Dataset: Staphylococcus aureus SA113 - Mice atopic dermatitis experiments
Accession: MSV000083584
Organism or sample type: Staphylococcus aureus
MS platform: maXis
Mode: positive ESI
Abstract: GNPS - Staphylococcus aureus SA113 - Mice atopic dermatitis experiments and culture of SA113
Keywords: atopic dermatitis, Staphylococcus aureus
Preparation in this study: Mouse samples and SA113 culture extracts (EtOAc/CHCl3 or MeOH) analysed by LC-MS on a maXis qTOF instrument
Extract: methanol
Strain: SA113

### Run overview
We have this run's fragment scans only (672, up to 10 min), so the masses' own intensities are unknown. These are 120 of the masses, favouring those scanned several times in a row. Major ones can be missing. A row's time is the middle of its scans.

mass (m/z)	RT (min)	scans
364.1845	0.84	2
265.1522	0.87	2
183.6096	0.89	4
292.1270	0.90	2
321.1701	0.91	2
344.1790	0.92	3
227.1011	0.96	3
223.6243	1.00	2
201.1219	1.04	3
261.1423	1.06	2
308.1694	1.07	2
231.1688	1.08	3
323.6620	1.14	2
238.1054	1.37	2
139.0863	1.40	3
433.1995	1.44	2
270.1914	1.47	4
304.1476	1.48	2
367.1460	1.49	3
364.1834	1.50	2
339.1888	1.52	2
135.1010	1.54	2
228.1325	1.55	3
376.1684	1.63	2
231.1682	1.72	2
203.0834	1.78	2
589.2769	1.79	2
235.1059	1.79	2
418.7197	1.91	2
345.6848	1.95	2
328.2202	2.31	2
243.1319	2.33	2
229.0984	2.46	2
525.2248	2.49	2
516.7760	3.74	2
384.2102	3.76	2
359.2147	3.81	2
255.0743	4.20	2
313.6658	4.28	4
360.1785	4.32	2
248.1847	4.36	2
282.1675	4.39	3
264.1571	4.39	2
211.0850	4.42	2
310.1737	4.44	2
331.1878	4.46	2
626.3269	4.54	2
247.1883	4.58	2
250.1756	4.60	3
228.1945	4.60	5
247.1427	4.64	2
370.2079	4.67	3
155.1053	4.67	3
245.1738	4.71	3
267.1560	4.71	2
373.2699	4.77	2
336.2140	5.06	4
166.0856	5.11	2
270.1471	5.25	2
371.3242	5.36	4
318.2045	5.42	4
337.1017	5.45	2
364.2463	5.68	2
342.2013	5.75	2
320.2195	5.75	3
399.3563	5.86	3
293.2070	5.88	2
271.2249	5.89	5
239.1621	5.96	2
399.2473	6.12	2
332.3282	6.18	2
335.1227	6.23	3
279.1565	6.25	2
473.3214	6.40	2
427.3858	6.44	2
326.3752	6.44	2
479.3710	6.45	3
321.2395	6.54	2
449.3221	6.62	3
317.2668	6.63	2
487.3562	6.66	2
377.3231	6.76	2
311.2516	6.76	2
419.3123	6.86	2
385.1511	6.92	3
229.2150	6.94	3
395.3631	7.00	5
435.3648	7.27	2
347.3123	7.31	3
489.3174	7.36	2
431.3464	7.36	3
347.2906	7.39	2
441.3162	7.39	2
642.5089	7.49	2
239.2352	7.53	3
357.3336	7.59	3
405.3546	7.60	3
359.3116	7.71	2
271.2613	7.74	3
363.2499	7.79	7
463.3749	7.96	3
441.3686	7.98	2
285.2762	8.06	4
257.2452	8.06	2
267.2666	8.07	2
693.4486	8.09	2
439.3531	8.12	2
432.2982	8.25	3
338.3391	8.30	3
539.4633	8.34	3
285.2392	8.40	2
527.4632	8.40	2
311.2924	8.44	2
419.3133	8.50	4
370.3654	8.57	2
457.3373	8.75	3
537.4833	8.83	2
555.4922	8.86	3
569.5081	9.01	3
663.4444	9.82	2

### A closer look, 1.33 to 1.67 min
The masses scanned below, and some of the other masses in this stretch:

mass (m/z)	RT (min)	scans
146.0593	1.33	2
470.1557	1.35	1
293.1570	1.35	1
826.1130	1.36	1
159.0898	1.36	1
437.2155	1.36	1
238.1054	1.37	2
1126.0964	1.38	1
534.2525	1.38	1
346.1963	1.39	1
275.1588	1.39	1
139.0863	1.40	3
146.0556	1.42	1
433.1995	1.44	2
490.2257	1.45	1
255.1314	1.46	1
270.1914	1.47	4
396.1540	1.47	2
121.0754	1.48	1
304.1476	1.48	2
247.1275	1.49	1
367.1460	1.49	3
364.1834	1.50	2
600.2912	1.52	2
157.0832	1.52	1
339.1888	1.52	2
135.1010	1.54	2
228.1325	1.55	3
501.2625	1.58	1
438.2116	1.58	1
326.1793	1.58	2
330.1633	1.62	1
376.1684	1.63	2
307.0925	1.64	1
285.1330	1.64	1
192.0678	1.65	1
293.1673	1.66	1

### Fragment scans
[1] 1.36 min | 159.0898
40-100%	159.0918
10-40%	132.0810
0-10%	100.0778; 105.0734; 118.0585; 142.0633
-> C10H11N2+; most likely C10H10N2 as [M+H]+. No structure assigned. Confidence 0.85.
Fragment ions: m/z 132.0810 C9H10N+ (HCN lost); m/z 159.0918 C10H11N2+ (precursor)
Ranked candidates for C10H10N2 [M+H]+: 1,5-Naphthalenediamine, Nc1cccc2c(N)cccc12: 0.34; 1,2,3,4-tetrahydropyrrolo[2,3-b]indole, c1ccc2c3c([nH]c2c1)NCC3: 0.11; 2-(1H-indol-3-yl)ethanimine, N=CCc1c[nH]c2ccccc12: 0.06; not listed: 0.49

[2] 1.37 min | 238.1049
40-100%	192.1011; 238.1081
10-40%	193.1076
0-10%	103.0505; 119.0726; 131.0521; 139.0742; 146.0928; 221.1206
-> C12H16NO4+; most likely C12H15NO4 as [M+H]+. No structure assigned. Confidence 0.80.
Fragment ions: m/z 192.1011 C11H14NO2+ (CH2O2 lost); m/z 238.1081 C12H16NO4+ (precursor)

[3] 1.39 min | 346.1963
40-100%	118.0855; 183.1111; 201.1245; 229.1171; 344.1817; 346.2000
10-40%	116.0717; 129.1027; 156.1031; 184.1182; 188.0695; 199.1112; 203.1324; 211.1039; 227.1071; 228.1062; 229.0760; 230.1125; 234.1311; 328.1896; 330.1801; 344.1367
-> Precursor loses H2O to 328.1896. Low-mass fragments fit 118.0855 C5H12NO2+, 116.0717 C5H10NO2+. Formula: undetermined. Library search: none.

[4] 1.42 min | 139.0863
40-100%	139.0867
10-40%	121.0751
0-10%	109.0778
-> Ion formula probably C7H11N2O+. Confidence 0.82.
Fragment ions: m/z 109.0778 C6H9N2+ (CH2O lost); m/z 121.0751 C7H9N2+ (H2O lost); m/z 139.0867 C7H11N2O+ (precursor)

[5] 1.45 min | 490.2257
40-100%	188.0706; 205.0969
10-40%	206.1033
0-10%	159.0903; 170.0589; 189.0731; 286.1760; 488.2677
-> Ion formula probably C23H32N5O7+. Confidence 0.62.
Fragment ions: m/z 188.0706 C11H10NO2+; m/z 205.0969 C11H13N2O2+

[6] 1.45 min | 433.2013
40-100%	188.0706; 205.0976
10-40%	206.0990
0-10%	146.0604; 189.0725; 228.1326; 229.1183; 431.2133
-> C21H29N4O6+; most likely C21H28N4O6 as [M+H]+. No structure assigned. Confidence 0.95.
Fragment ions: m/z 146.0604 C9H8NO+; m/z 188.0706 C11H10NO2+; m/z 205.0976 C11H13N2O2+

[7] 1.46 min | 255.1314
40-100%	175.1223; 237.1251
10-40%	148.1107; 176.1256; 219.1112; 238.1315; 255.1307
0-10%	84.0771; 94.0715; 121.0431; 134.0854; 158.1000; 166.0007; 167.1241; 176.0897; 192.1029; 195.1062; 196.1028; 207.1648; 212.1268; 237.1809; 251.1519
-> Likely pyrraline, NC(CCCCn1c(C=O)ccc1CO)C(=O)O or a close isomer (C12H18N2O4, [M+H]+). Confidence 0.75.
Fragment ions: m/z 175.1223 C11H15N2+ (CH4O4 lost); m/z 192.1029 C11H14NO2+ (CH5NO2 lost); m/z 212.1268 C11H18NO3+ (HNCO lost); m/z 219.1112 C12H15N2O2+ (2 H2O lost); m/z 237.1251 C12H17N2O3+ (H2O lost)
Ranked candidates for C12H18N2O4 [M+H]+: pyrraline, NC(CCCCn1c(C=O)ccc1CO)C(=O)O: 0.43; not listed: 0.57

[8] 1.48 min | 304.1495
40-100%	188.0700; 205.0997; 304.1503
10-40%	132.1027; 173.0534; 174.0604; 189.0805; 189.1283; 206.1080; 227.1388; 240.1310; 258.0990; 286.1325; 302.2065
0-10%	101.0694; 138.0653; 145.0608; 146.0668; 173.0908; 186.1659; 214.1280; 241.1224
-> Ion formula probably C12H22N3O6+. This spectrum alone may not be enough to confirm it. Confidence 0.58.
Fragment ions: m/z 132.1027 C6H14NO2+; m/z 138.0653 C6H8N3O+; m/z 145.0608 C5H9N2O3+; m/z 173.0908 C7H13N2O3+; m/z 188.0700 C11H10NO2+; m/z 205.0997 C11H13N2O2+; m/z 227.1388 C11H19N2O3+ (CH3NO3 lost); m/z 258.0990 C11H16NO6+ (CH6N2 lost); m/z 304.1503 C12H22N3O6+ (precursor)
Ranked candidates for C12H21N3O6 [M+H]+: Nicotianamine, NC(CCNC(CCN1CCC1C(=O)O)C(=O)O)C(=O)O: 0.26; not listed: 0.74

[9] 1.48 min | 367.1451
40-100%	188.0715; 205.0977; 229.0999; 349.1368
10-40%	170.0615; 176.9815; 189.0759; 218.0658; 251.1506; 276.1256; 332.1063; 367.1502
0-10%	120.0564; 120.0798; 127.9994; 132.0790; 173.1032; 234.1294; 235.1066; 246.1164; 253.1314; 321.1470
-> C17H23N2O7+; most likely C17H22N2O7 as [M+H]+. No structure assigned. A better scan would help confirm this. Confidence 0.92.
Fragment ions: m/z 120.0798 C8H10N+; m/z 127.9994 C4H2NO4+; m/z 170.0615 C11H8NO+; m/z 188.0715 C11H10NO2+; m/z 205.0977 C11H13N2O2+; m/z 218.0658 C8H12NO6+; m/z 229.0999 C13H13N2O2+; m/z 235.1066 C12H15N2O3+; m/z 276.1256 C15H18NO4+ (C2H5NO3 lost); m/z 321.1470 C16H21N2O5+ (CH2O2 lost); m/z 349.1368 C17H21N2O6+ (H2O lost); m/z 367.1502 C17H23N2O7+ (precursor)

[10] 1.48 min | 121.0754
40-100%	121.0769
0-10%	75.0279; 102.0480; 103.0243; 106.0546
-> Ion formula probably C7H9N2+.

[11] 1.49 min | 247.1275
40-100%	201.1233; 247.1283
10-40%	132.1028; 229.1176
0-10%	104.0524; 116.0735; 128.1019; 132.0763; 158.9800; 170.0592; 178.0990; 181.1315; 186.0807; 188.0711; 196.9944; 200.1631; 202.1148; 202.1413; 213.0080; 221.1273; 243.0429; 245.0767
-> Precursor loses H2O to 229.1176, CH2O2 to 201.1233. Ranked ion formulas (unconfirmed): C10H19N2O5+ 0.53. Top candidate: [M+H]+ of C10H18N2O5. Assuming C10H19N2O5+: fragments: 229.1176 C10H17N2O4+, 201.1233 C9H17N2O3+, 132.1028 C6H14NO2+. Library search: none.

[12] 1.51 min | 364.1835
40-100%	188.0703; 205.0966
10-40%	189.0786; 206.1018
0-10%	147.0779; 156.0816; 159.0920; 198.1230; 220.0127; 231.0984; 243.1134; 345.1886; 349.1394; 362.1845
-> Ion formula probably C18H26N3O5+. Confidence 0.58.
Fragment ions: m/z 147.0779 C5H11N2O3+; m/z 159.0920 C10H11N2+; m/z 188.0703 C11H10NO2+; m/z 205.0966 C11H13N2O2+; m/z 231.0984 C9H15N2O5+; m/z 243.1134 C14H15N2O2+

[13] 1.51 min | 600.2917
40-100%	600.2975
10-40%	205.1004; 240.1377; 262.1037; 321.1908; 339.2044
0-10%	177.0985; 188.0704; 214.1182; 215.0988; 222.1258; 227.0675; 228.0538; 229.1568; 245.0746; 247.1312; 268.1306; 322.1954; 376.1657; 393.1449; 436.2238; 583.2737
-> C25H42N7O10+; most likely C25H41N7O10 as [M+H]+. No structure assigned. A better scan would help confirm this. Confidence 0.74.
Fragment ions: m/z 177.0985 C5H13N4O3+; m/z 188.0704 C11H10NO2+; m/z 205.1004 C16H13+; m/z 214.1182 C9H16N3O3+; m/z 215.0988 C4H15N4O6+; m/z 229.1568 C11H21N2O3+; m/z 240.1377 C16H18NO+; m/z 245.0746 C4H13N4O8+; m/z 583.2737 C25H39N6O10+ (NH3 lost); m/z 600.2975 C25H42N7O10+ (precursor)
Ranked candidates for C25H41N7O10 [M+H]+: CC(C)C(NC(=O)C(CCCCN)NC(=O)C1CCC(=O)N1)C(=O)NC(CC(N)=O)C(=O)NC(CCC(=O)O)C(=O)O (in silico): 0.11; not listed: 0.89

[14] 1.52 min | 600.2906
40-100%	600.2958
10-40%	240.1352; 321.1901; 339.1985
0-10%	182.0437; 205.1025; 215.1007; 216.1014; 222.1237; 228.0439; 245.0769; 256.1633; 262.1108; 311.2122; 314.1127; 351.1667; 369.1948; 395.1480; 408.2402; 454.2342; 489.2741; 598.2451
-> Precursor loses C6H10O4 to 454.2342. Ranked ion formulas (unconfirmed): C29H47NO10P+ 0.23. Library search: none.

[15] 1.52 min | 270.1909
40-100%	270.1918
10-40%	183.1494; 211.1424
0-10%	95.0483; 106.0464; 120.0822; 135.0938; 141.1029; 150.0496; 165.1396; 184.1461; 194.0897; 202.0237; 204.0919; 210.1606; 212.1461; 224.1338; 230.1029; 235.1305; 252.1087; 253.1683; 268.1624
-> C12H24N5O2+; most likely C12H23N5O2 as [M+H]+. No structure assigned. Confidence 0.92.
Fragment ions: m/z 95.0483 C6H7O+; m/z 120.0822 C8H10N+; m/z 141.1029 C7H13N2O+; m/z 165.1396 C10H17N2+; m/z 183.1494 C10H19N2O+ (C2H5N3O lost); m/z 210.1606 C11H20N3O+ (CH4N2O lost); m/z 253.1683 C12H21N4O2+ (NH3 lost); m/z 270.1918 C12H24N5O2+ (precursor)
Ranked candidates for C12H23N5O2 [M+H]+: cyclo(L-Leu-Arg), CC(C)CC1NC(=O)C(CCCNC(=N)N)NC1=O: 0.36; CCC(C)C1NC(=O)C(CCCNC(=N)N)NC1=O (in silico): 0.08; not listed: 0.56

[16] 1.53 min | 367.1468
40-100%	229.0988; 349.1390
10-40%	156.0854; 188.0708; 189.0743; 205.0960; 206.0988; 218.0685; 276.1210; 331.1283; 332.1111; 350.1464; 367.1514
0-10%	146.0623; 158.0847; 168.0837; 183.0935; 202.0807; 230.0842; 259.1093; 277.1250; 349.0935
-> C17H23N2O7+; most likely C17H22N2O7 as [M+H]+. No structure assigned. Confidence 0.94.
Fragment ions: m/z 183.0935 C12H11N2+; m/z 188.0708 C11H10NO2+; m/z 189.0743 C8H13O5+; m/z 205.0960 C11H13N2O2+; m/z 229.0988 C13H13N2O2+; m/z 259.1093 C14H15N2O3+; m/z 331.1283 C17H19N2O5+ (2 H2O lost); m/z 332.1111 C17H18NO6+ (H2O + NH3 lost); m/z 349.1390 C17H21N2O6+ (H2O lost); m/z 367.1514 C17H23N2O7+ (precursor)

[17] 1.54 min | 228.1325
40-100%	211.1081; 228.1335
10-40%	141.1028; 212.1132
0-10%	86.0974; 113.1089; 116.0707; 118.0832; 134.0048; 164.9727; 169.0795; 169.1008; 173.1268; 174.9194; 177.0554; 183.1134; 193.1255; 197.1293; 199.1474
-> C10H18N3O3+; most likely C10H17N3O3 as [M+H]+. No structure assigned. Confidence 0.84. Class: Carboxylic acids and derivatives. A better scan would help confirm this.
Fragment ions: m/z 86.0974 C5H12N+; m/z 116.0707 C5H10NO2+; m/z 141.1028 C7H13N2O+ (C3H5NO2 lost); m/z 183.1134 C9H15N2O2+ (CH3NO lost); m/z 211.1081 C10H15N2O3+ (NH3 lost); m/z 228.1335 C10H18N3O3+ (precursor)
Ranked candidates for C10H17N3O3 [M+H]+: Cordycedipeptide A, CCC(C)C1NC(=O)C(CC(N)=O)NC1=O: 0.35; CC(C)CC1NC(=O)C(CC(N)=O)NC1=O: 0.18; not listed: 0.47

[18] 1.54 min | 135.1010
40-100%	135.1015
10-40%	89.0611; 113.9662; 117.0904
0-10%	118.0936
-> Tentatively 2-(2-Ethoxyethoxy)ethanol, CCOCCOCCO (C6H14O3, [M+H]+). Confidence 0.61.
Fragment ions: m/z 89.0611 C4H9O2+ (C2H6O lost); m/z 117.0904 C6H13O2+ (H2O lost); m/z 135.1015 C6H15O3+ (precursor)
Ranked candidates for C6H14O3 [M+H]+: 2-(2-Ethoxyethoxy)ethanol, CCOCCOCCO: 0.61; not listed: 0.39

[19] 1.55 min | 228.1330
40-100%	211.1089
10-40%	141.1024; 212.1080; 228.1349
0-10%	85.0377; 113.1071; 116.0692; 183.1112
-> C10H18N3O3+; most likely C10H17N3O3 as [M+H]+. No structure assigned. Confidence 0.84.
Fragment ions: m/z 116.0692 C5H10NO2+; m/z 141.1024 C7H13N2O+ (C3H5NO2 lost); m/z 211.1089 C10H15N2O3+ (NH3 lost); m/z 228.1349 C10H18N3O3+ (precursor)
Ranked candidates for C10H17N3O3 [M+H]+: Cordycedipeptide A, CCC(C)C1NC(=O)C(CC(N)=O)NC1=O: 0.39; CC(C)CC1NC(=O)C(CC(N)=O)NC1=O: 0.20; not listed: 0.41

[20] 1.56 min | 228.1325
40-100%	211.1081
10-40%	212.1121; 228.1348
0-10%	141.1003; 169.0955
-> C10H18N3O3+; most likely C10H17N3O3 as [M+H]+. No structure assigned. A better scan would help confirm this. Confidence 0.84.
Fragment ions: m/z 211.1081 C10H15N2O3+ (NH3 lost); m/z 228.1348 C10H18N3O3+ (precursor)
Ranked candidates for C10H17N3O3 [M+H]+: Cordycedipeptide A, CCC(C)C1NC(=O)C(CC(N)=O)NC1=O: 0.35; CC(C)CC1NC(=O)C(CC(N)=O)NC1=O: 0.18; not listed: 0.47

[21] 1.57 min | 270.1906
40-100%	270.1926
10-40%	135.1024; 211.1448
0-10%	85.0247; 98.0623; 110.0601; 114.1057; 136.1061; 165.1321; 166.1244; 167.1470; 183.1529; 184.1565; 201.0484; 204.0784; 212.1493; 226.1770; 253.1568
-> C12H24N5O2+; most likely C12H23N5O2 as [M+H]+. No structure assigned. Confidence 0.92. Class: Carboxylic acids and derivatives. A better scan would help confirm this.
Fragment ions: m/z 166.1244 C10H16NO+; m/z 211.1448 C11H19N2O2+ (CH5N3 lost); m/z 270.1926 C12H24N5O2+ (precursor)
Ranked candidates for C12H23N5O2 [M+H]+: cyclo(L-Leu-Arg), CC(C)CC1NC(=O)C(CCCNC(=N)N)NC1=O: 0.33; CCC(C)C1NC(=O)C(CCCNC(=N)N)NC1=O (in silico): 0.07; not listed: 0.60

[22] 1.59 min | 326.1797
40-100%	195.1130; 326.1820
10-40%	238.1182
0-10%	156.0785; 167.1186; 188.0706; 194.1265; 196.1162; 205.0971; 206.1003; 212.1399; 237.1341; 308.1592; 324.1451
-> Formula: undetermined. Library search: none.

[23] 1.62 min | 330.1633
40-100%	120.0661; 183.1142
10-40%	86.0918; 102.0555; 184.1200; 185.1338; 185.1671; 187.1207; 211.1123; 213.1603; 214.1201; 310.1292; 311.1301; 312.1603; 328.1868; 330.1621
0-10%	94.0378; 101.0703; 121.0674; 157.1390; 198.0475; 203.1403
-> Ion formula probably C14H24N3O6+. Confidence 0.57.
Fragment ions: m/z 101.0703 C4H9N2O+; m/z 102.0555 C4H8NO2+; m/z 120.0661 C4H10NO3+; m/z 183.1142 C9H15N2O2+; m/z 185.1671 C10H21N2O+; m/z 203.1403 C9H19N2O3+; m/z 213.1603 C11H21N2O2+; m/z 214.1201 C9H16N3O3+

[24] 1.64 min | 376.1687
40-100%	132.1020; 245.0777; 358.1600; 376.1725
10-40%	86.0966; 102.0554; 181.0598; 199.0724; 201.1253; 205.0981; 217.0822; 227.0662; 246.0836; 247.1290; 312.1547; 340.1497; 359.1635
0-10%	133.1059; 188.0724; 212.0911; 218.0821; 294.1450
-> C15H26N3O8+; most likely C15H25N3O8 as [M+H]+. No structure assigned. Confidence 0.98.
Fragment ions: m/z 86.0966 C5H12N+; m/z 102.0554 C4H8NO2+; m/z 132.1020 C6H14NO2+; m/z 181.0598 C8H9N2O3+; m/z 188.0724 C11H10NO2+; m/z 199.0724 C8H11N2O4+; m/z 201.1253 C9H17N2O3+; m/z 205.0981 C11H13N2O2+; m/z 212.0911 C10H14NO4+; m/z 217.0822 C8H13N2O5+; m/z 218.0821 C12H12NO3+; m/z 227.0662 C9H11N2O5+; m/z 245.0777 C9H13N2O6+; m/z 247.1290 C10H19N2O5+; m/z 294.1450 C14H20N3O4+; m/z 312.1547 C14H22N3O5+ (CH2O2 + H2O lost); m/z 340.1497 C15H22N3O6+ (2 H2O lost); m/z 358.1600 C15H24N3O7+ (H2O lost); m/z 376.1725 C15H26N3O8+ (precursor)

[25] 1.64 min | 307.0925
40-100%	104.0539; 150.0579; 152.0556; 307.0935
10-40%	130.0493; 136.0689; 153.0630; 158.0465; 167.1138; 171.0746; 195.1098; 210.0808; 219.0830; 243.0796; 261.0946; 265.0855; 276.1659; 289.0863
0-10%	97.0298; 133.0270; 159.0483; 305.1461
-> Ion formula probably C11H19N2O6S+. Confidence 0.59.
Fragment ions: m/z 97.0298 C5H5O2+; m/z 104.0539 C4H10NS+; m/z 130.0493 C5H8NO3+; m/z 150.0579 C5H12NO2S+; m/z 152.0556 C4H10NO5+; m/z 158.0465 C6H8NO4+; m/z 210.0808 C7H16NO4S+ (C4H3NO2 lost); m/z 243.0796 C10H15N2O3S+ (CH2O2 + H2O lost); m/z 265.0855 C9H17N2O5S+ (C2H2O lost); m/z 289.0863 C11H17N2O5S+ (H2O lost); m/z 307.0935 C11H19N2O6S+ (precursor)
Ranked candidates for C11H18N2O6S [M+H]+: CSCCC(NC(=O)C(CC(=O)O)NC(C)=O)C(=O)O: 0.33; not listed: 0.67

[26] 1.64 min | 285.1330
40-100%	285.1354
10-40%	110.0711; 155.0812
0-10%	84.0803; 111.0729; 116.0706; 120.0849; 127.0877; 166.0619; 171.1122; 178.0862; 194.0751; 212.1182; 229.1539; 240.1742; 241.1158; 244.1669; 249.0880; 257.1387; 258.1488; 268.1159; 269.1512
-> Precursor loses CO to 257.1387. Low-mass fragments fit 116.0706 C5H10NO2+, 84.0803 C5H10N+. Formula: undetermined. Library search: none.

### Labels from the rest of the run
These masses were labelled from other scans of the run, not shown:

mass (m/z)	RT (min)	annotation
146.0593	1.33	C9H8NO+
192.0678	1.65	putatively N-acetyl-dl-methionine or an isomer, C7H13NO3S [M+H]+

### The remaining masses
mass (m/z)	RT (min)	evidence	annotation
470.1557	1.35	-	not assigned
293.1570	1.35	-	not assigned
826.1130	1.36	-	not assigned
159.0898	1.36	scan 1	probably C10H10N2 [M+H]+
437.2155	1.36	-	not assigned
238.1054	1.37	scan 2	probably C12H15NO4 [M+H]+
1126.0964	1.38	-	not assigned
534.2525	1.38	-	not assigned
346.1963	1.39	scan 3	not assigned
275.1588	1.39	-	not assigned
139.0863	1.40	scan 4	tentatively C7H11N2O+
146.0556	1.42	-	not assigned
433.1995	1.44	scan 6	probably C21H28N4O6 [M+H]+
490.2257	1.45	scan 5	tentatively C23H32N5O7+
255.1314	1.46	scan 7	likely pyrraline or an isomer, C12H18N2O4 [M+H]+
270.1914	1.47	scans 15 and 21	probably C12H23N5O2 [M+H]+
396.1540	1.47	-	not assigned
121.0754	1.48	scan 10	tentatively C7H9N2+
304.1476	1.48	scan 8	tentatively C12H22N3O6+
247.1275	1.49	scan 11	not assigned
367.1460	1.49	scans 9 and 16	probably C17H22N2O7 [M+H]+
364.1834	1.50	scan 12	tentatively C18H26N3O5+
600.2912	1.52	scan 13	probably C25H41N7O10 [M+H]+
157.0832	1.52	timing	probably [M+Na]+ of the molecule that gives 135.1010 (tentatively 2-(2-Ethoxyethoxy)ethanol), usually a lab contaminant
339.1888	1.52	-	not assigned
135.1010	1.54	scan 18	tentatively 2-(2-Ethoxyethoxy)ethanol, C6H14O3 [M+H]+, usually a lab contaminant
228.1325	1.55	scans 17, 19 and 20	probably C10H17N3O3 [M+H]+
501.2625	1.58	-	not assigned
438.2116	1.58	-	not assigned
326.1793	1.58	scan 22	not assigned
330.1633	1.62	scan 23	tentatively C14H24N3O6+
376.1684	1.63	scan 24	probably C15H25N3O8 [M+H]+
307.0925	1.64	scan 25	tentatively C11H19N2O6S+
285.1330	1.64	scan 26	not assigned
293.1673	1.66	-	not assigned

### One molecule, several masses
- At 1.54 min, 2 masses probably come from one molecule, tentatively 2-(2-Ethoxyethoxy)ethanol (C6H14O3), usually a lab contaminant: 135.1010 [M+H]+ and 157.0832 [M+Na]+.